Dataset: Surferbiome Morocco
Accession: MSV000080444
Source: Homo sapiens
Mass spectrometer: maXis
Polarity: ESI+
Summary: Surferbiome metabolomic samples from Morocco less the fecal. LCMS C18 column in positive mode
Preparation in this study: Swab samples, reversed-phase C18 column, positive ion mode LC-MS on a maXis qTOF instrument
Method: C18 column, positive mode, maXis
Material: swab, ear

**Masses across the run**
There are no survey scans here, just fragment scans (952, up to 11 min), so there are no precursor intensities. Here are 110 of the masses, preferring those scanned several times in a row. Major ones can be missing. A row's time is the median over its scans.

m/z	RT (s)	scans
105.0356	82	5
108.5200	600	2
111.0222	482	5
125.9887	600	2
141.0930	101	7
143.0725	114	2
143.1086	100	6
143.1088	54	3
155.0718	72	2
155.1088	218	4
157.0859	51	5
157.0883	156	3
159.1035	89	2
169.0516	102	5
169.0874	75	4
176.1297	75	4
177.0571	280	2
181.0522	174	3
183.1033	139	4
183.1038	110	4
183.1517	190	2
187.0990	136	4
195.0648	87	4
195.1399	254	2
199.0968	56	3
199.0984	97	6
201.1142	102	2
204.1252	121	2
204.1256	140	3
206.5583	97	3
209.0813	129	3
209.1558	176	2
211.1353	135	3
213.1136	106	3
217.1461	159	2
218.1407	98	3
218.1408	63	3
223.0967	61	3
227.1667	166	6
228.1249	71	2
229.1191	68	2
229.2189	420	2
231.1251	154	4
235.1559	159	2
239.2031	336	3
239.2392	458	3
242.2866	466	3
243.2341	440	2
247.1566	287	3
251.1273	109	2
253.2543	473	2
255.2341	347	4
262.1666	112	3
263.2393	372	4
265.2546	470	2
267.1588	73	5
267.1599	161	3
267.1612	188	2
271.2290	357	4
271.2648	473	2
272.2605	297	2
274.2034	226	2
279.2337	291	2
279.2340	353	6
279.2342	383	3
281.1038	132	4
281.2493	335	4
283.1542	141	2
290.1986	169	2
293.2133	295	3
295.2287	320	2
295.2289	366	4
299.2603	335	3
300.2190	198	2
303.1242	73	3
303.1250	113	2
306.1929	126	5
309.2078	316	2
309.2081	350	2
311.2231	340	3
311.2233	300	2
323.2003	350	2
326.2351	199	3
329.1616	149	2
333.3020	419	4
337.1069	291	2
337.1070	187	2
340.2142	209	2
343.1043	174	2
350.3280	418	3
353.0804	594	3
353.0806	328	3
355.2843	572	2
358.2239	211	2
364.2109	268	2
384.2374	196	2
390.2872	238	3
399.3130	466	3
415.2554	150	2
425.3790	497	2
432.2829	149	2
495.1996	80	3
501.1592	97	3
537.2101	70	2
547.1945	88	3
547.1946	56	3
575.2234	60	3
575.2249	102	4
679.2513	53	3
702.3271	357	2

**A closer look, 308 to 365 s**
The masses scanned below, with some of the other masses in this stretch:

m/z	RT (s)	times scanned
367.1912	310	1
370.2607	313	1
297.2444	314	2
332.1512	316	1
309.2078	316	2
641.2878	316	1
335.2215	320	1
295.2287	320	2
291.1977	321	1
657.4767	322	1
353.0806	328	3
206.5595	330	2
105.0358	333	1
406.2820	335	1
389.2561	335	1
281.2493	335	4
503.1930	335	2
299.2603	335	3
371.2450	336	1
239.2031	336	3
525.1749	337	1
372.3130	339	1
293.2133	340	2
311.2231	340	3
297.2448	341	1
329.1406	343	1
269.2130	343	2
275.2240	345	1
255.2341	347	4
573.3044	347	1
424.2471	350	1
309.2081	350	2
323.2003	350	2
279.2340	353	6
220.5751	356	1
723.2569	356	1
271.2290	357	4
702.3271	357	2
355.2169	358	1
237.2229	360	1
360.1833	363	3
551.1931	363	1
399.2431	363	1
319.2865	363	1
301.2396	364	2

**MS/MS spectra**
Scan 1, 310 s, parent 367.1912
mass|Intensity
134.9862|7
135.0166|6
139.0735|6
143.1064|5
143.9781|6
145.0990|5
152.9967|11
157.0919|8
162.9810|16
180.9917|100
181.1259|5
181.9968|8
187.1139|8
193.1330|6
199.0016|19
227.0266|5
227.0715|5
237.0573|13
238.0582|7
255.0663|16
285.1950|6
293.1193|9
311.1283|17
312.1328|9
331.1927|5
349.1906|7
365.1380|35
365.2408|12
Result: Best ion formula, uncertain: C16H32O7P+. (p = 0.60).
Structure candidates for C16H31O7P [M+H]+, most likely first:
  CCCCOC(=O)CC(C(=O)O)P(=O)(OCCCC)OCCCC (in silico) (11%)
  diethyl 2-dibutoxyphosphorylbutanedioate, CCCCOP(=O)(OCCCC)C(CC(=O)OCC)C(=O)OCC (5%)
  none of these (84%)
Peak assignments:
  134.9862 = C3H4O4P+
  143.1064 = C8H15O2+
  152.9967 = C3H6O5P+
  162.9810 = C4H4O5P+
  180.9917 = C4H6O6P+
  187.1139 = C13H15O+
  199.0016 = C4H8O7P+
  227.0715 = C7H16O6P+
  255.0663 = C8H16O7P+
  293.1193 = C12H22O6P+
  311.1283 = C12H24O7P+

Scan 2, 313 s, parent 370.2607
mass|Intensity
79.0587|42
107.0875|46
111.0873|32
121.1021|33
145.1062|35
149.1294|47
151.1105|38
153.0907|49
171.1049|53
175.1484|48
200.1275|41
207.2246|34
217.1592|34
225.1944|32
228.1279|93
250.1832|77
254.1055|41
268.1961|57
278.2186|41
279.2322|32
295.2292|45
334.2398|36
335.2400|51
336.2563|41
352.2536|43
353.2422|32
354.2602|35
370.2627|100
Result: Best ion formula, uncertain: C20H36NO5+.

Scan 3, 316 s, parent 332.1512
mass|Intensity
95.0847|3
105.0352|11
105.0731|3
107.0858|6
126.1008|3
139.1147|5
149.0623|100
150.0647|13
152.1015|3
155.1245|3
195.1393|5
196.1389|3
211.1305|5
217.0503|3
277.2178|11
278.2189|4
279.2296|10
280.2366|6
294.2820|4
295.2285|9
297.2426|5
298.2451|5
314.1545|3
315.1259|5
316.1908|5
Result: Best ion formula, uncertain: C18H22NO5+. (p = 0.78).
Peak assignments:
  105.0352 = C7H5O+
  107.0858 = C8H11+
  139.1147 = C9H15O+
  149.0623 = C9H9O2+
  195.1393 = C12H19O2+
  315.1259 = C18H19O5+

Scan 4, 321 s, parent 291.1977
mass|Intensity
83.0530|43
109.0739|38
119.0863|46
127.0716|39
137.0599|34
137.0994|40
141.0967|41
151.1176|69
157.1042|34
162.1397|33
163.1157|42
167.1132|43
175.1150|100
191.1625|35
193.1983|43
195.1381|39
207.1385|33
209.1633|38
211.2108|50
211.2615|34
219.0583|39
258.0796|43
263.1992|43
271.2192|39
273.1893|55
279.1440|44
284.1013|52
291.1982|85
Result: Best ion formula, uncertain: C18H27O3+. Some main peaks are unassigned, so the spectrum may be mixed.

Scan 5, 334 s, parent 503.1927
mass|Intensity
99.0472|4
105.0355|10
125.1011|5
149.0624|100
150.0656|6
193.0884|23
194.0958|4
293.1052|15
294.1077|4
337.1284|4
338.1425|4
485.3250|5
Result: Ion C26H31O10+, likely [M+H]+ of C26H30O10; structure open. (p = 0.94).
Structure candidates for C26H30O10 [M+H]+, most likely first:
  O=C(CCC(=O)OCCOCCOC(=O)c1ccccc1)OCCOCCOC(=O)c1ccccc1 (in silico) (22%)
  none of these (78%)
Peak assignments:
  105.0355 = C7H5O+
  149.0624 = C9H9O2+
  193.0884 = C11H13O3+
  293.1052 = C15H17O6+

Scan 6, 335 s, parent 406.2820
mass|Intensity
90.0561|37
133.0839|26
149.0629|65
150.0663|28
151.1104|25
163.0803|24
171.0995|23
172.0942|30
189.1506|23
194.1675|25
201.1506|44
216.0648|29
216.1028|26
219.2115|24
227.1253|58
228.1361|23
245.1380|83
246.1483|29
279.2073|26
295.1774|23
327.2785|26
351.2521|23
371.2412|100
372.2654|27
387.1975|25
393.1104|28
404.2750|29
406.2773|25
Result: Fragments with one fitting formula: 90.0561 C3H8NO2+.

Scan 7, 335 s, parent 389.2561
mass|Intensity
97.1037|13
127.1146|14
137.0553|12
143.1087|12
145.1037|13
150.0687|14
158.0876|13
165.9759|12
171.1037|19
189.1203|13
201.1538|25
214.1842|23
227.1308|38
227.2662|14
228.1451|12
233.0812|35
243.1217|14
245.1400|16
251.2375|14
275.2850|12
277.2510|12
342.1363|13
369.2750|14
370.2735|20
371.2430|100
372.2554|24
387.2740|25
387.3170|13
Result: The ion is C20H37O7+. This scan alone may not settle the call.

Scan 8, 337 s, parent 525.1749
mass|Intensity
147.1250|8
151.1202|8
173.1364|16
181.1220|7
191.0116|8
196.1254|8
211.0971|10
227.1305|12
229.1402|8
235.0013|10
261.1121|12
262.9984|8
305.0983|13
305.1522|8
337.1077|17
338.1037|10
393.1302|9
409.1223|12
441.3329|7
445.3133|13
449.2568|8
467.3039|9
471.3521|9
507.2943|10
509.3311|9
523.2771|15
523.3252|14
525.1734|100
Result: Comes out with scan 5, and together they fit one molecule, C26H30O10, as [M+H]+ there and [M+Na]+ here. So this ion is probably C26H30NaO10+.

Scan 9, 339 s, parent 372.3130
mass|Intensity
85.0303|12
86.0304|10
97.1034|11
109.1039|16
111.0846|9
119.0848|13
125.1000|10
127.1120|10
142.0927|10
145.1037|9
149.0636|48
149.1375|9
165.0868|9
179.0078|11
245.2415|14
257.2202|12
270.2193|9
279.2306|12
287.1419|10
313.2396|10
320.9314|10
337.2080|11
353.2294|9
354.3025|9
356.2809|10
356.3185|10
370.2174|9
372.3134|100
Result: Best ion formula, uncertain: C21H42NO4+. The call may need more than this one scan.

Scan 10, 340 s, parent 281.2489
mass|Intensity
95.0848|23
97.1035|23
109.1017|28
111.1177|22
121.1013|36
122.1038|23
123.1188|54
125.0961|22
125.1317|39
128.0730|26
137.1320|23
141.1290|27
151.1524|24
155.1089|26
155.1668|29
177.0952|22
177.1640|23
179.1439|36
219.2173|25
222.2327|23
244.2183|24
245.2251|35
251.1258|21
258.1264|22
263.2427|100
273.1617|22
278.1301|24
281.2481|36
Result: The ion is C18H33O2+.

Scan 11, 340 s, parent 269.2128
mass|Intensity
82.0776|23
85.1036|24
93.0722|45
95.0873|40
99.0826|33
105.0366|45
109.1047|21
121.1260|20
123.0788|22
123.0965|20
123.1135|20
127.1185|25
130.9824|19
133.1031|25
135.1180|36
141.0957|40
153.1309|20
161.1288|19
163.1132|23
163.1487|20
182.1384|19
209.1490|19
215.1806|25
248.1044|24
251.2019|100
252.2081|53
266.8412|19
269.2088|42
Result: Best ion formula, uncertain: C16H29O3+. Some main peaks are unassigned, so the spectrum may be mixed.

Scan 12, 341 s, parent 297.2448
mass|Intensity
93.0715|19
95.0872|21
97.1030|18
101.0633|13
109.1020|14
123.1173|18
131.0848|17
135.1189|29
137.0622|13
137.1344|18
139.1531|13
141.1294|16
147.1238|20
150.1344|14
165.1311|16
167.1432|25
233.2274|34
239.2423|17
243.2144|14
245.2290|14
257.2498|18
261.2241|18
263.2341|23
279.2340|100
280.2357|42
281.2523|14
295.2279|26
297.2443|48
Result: The ion is C18H33O3+. (p = 0.96).
Peak assignments:
  93.0715 = C7H9+
  95.0872 = C7H11+
  97.1030 = C7H13+
  109.1020 = C8H13+
  123.1173 = C9H15+
  135.1189 = C10H15+
  137.0622 = C8H9O2+
  137.1344 = C10H17+
  141.1294 = C9H17O+
  167.1432 = C11H19O+
  233.2274 = C17H29+
  243.2144 = C18H27+
  261.2241 = C18H29O+
  279.2340 = C18H31O2+
  297.2443 = C18H33O3+ (precursor)

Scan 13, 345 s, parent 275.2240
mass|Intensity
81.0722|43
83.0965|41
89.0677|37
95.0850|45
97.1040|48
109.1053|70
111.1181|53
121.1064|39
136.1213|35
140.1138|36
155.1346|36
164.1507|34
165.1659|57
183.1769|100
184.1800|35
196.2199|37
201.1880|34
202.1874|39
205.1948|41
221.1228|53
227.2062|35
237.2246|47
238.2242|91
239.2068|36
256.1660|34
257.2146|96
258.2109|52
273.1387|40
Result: Tentatively the lipid MG 12:0 (C15H30O4, [M+H]+). Some main peaks are unassigned, so the spectrum may be mixed.

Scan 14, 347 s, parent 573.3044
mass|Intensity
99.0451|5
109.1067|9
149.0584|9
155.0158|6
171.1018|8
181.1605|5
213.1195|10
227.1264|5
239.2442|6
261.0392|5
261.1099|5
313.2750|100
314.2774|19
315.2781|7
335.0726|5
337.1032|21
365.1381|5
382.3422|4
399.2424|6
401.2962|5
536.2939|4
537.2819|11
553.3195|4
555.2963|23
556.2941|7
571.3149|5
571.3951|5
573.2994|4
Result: Mass differences fit H2O to 555.2963, 2 H2O to 537.2819.

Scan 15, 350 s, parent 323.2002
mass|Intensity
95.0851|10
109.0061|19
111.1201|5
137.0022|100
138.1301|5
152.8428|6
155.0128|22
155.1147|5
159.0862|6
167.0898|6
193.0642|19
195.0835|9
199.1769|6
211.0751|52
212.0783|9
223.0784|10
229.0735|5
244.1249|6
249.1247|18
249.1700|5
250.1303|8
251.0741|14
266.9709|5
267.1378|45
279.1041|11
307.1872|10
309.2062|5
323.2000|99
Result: [M+H]+ of C15H31O5P; best candidate, uncertain: butyl 3-dibutoxyphosphorylpropanoate, CCCCOC(=O)CCP(=O)(OCCCC)OCCCC. (p = 0.68). Likely class: Organic phosphonic acids and derivatives. This scan alone may not settle the call.
Structure candidates for C15H31O5P [M+H]+, most likely first:
  butyl 3-dibutoxyphosphorylpropanoate, CCCCOC(=O)CCP(=O)(OCCCC)OCCCC (68%)
  none of these (32%)
Peak assignments:
  95.0851 = C7H11+
  109.0061 = C2H6O3P+
  137.0022 = C3H6O4P+
  193.0642 = C7H14O4P+
  211.0751 = C7H16O5P+
  249.1247 = C11H22O4P+
  267.1378 = C11H24O5P+
  323.2000 = C15H32O5P+ (precursor)

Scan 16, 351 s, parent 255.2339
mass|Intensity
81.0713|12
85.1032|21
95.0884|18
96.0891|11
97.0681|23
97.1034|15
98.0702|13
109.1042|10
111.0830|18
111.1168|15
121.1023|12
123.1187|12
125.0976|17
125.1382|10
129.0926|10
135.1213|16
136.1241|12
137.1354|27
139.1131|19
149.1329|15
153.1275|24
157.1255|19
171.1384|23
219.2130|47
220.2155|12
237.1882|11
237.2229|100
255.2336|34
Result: The ion is C16H31O2+. (p = 1.00).
Peak assignments:
  81.0713 = C6H9+
  85.1032 = C6H13+
  97.1034 = C7H13+
  111.0830 = C7H11O+
  111.1168 = C8H15+
  121.1023 = C9H13+
  123.1187 = C9H15+
  125.0976 = C8H13O+
  129.0926 = C7H13O2+
  139.1131 = C9H15O+
  153.1275 = C10H17O+
  171.1384 = C10H19O2+
  219.2130 = C16H27+
  237.2229 = C16H29O+
  255.2336 = C16H31O2+ (precursor)

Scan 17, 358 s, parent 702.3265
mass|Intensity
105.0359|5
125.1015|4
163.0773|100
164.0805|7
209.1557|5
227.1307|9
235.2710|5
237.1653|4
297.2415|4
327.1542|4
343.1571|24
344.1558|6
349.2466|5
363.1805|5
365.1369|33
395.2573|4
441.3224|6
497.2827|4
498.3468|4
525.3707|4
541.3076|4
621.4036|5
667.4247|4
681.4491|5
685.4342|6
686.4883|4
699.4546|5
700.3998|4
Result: Tentatively Di(propylene glycol) dibenzoate, CC(COCC(C)OC(=O)c1ccccc1)OC(=O)c1ccccc1 or a related isomer (C20H22O5, [2M+NH4]+). This ion alone may not settle the call. (p = 0.56).
Peak assignments:
  105.0359 = C7H5O+
  163.0773 = C10H11O2+
  209.1557 = C13H21O2+
  227.1307 = C12H19O4+
  343.1571 = C20H23O5+
  365.1369 = C29H17+
  395.2573 = C26H35O3+
  497.2827 = C26H41O9+

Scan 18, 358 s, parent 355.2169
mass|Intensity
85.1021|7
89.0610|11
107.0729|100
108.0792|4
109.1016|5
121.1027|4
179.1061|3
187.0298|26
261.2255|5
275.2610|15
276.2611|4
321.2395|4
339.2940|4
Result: Likely 2-(2-dodecoxyethoxy)ethyl hydrogen sulfate, CCCCCCCCCCCCOCCOCCOS(=O)(=O)O or a close isomer (C16H34O6S, [M+H]+). (p = 0.72). Likely class: Organic sulfuric acids and derivatives.
Peak assignments:
  85.1021 = C6H13+
  89.0610 = C4H9O2+
  107.0729 = C4H11O3+
  109.1016 = C8H13+
  187.0298 = C4H11O6S+
  275.2610 = C16H35O3+

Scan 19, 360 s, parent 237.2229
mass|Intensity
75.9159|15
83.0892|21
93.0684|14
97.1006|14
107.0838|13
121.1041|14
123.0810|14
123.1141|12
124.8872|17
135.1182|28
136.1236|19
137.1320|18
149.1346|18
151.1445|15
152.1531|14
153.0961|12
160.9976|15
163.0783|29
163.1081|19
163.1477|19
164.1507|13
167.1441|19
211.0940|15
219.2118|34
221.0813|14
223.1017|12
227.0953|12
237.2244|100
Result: The ion is C16H29O+.

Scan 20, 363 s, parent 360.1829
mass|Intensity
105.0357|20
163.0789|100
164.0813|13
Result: Best ion formula, uncertain: C20H26NO5+. This ion alone may not settle the call. Some main peaks are unassigned, so the spectrum may be mixed.

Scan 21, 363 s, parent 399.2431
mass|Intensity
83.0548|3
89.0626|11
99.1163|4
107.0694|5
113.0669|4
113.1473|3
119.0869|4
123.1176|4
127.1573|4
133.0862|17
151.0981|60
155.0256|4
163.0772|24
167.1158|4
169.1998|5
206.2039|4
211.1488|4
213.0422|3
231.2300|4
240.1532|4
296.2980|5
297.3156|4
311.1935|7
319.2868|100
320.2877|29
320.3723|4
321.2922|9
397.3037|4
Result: Tentatively 2-[2-(2-dodecoxyethoxy)ethoxy]ethyl hydrogen sulfate, CCCCCCCCCCCCOCCOCCOCCOS(=O)(=O)O or a related isomer (C18H38O7S, [M+H]+). (p = 0.52). Likely class: Organic sulfuric acids and derivatives.
Peak assignments:
  123.1176 = C9H15+
  133.0862 = C6H13O3+
  151.0981 = C6H15O4+
  163.0772 = C10H11O2+
  311.1935 = C14H31O5S+
  319.2868 = C18H39O4+

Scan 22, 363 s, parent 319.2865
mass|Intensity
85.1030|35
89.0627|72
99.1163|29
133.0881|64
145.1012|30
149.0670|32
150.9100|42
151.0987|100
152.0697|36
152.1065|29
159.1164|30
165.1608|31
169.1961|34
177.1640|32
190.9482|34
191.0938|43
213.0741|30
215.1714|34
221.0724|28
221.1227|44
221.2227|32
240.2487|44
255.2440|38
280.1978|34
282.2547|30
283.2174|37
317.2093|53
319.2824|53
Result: Fragments with one fitting formula: 169.1961 C12H25+, 99.1163 C7H15+, 85.1030 C6H13+.

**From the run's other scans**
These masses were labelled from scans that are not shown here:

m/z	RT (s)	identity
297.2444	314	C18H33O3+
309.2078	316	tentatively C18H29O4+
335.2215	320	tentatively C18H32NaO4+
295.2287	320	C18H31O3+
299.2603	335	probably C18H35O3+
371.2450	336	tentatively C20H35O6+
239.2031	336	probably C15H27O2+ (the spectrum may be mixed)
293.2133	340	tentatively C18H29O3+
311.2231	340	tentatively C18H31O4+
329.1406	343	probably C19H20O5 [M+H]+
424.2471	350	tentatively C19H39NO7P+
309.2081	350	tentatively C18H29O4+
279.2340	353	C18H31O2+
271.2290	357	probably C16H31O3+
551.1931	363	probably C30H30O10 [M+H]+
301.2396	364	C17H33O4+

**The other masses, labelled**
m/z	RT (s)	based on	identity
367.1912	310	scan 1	tentatively C16H32O7P+
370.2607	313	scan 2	tentatively C20H36NO5+
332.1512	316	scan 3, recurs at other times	tentatively C18H22NO5+ (perhaps background, or a peak's tail)
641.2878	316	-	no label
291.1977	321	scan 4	tentatively C18H27O3+ (the spectrum may be mixed)
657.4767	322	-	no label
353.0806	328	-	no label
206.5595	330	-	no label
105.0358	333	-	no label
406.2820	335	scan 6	no label
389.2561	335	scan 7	probably C20H37O7+
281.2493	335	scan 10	probably C18H33O2+
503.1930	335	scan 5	probably C26H30O10 [M+H]+
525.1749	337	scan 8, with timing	probably [M+Na]+ of the molecule that gives 503.1930 (C26H30O10)
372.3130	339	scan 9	tentatively C21H42NO4+
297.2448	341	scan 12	C18H33O3+
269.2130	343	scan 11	tentatively C16H29O3+ (the spectrum may be mixed)
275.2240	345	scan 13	tentatively MG 12:0, C15H30O4 [M+H]+ (the spectrum may be mixed)
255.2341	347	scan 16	C16H31O2+
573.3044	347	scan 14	no label
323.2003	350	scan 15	tentatively butyl 3-dibutoxyphosphorylpropanoate, C15H31O5P [M+H]+, usually a lab contaminant
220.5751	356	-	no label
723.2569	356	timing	probably [2M+K]+ of the molecule that gives 702.3271 (tentatively Di(propylene glycol) dibenzoate or an isomer), usually a lab contaminant
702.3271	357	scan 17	tentatively Di(propylene glycol) dibenzoate or an isomer, C20H22O5 [2M+NH4]+, usually a lab contaminant
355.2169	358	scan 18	likely 2-(2-dodecoxyethoxy)ethyl hydrogen sulfate or an isomer, C16H34O6S [M+H]+, usually a lab contaminant
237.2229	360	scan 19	probably C16H29O+
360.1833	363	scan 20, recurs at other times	tentatively C20H26NO5+ (the spectrum may be mixed) (perhaps background, or a peak's tail)
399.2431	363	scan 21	tentatively 2-[2-(2-dodecoxyethoxy)ethoxy]ethyl hydrogen sulfate or an isomer, C18H38O7S [M+H]+, usually a lab contaminant
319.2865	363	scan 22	no label

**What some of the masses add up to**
- At 335 s, 2 masses probably come from one molecule, C26H30O10: 503.1930 [M+H]+ and 525.1749 [M+Na]+.
- At 357 s, 2 masses probably come from one molecule, tentatively Di(propylene glycol) dibenzoate or an isomer (C20H22O5), usually a lab contaminant: 702.3271 [2M+NH4]+ and 723.2569 [2M+K]+.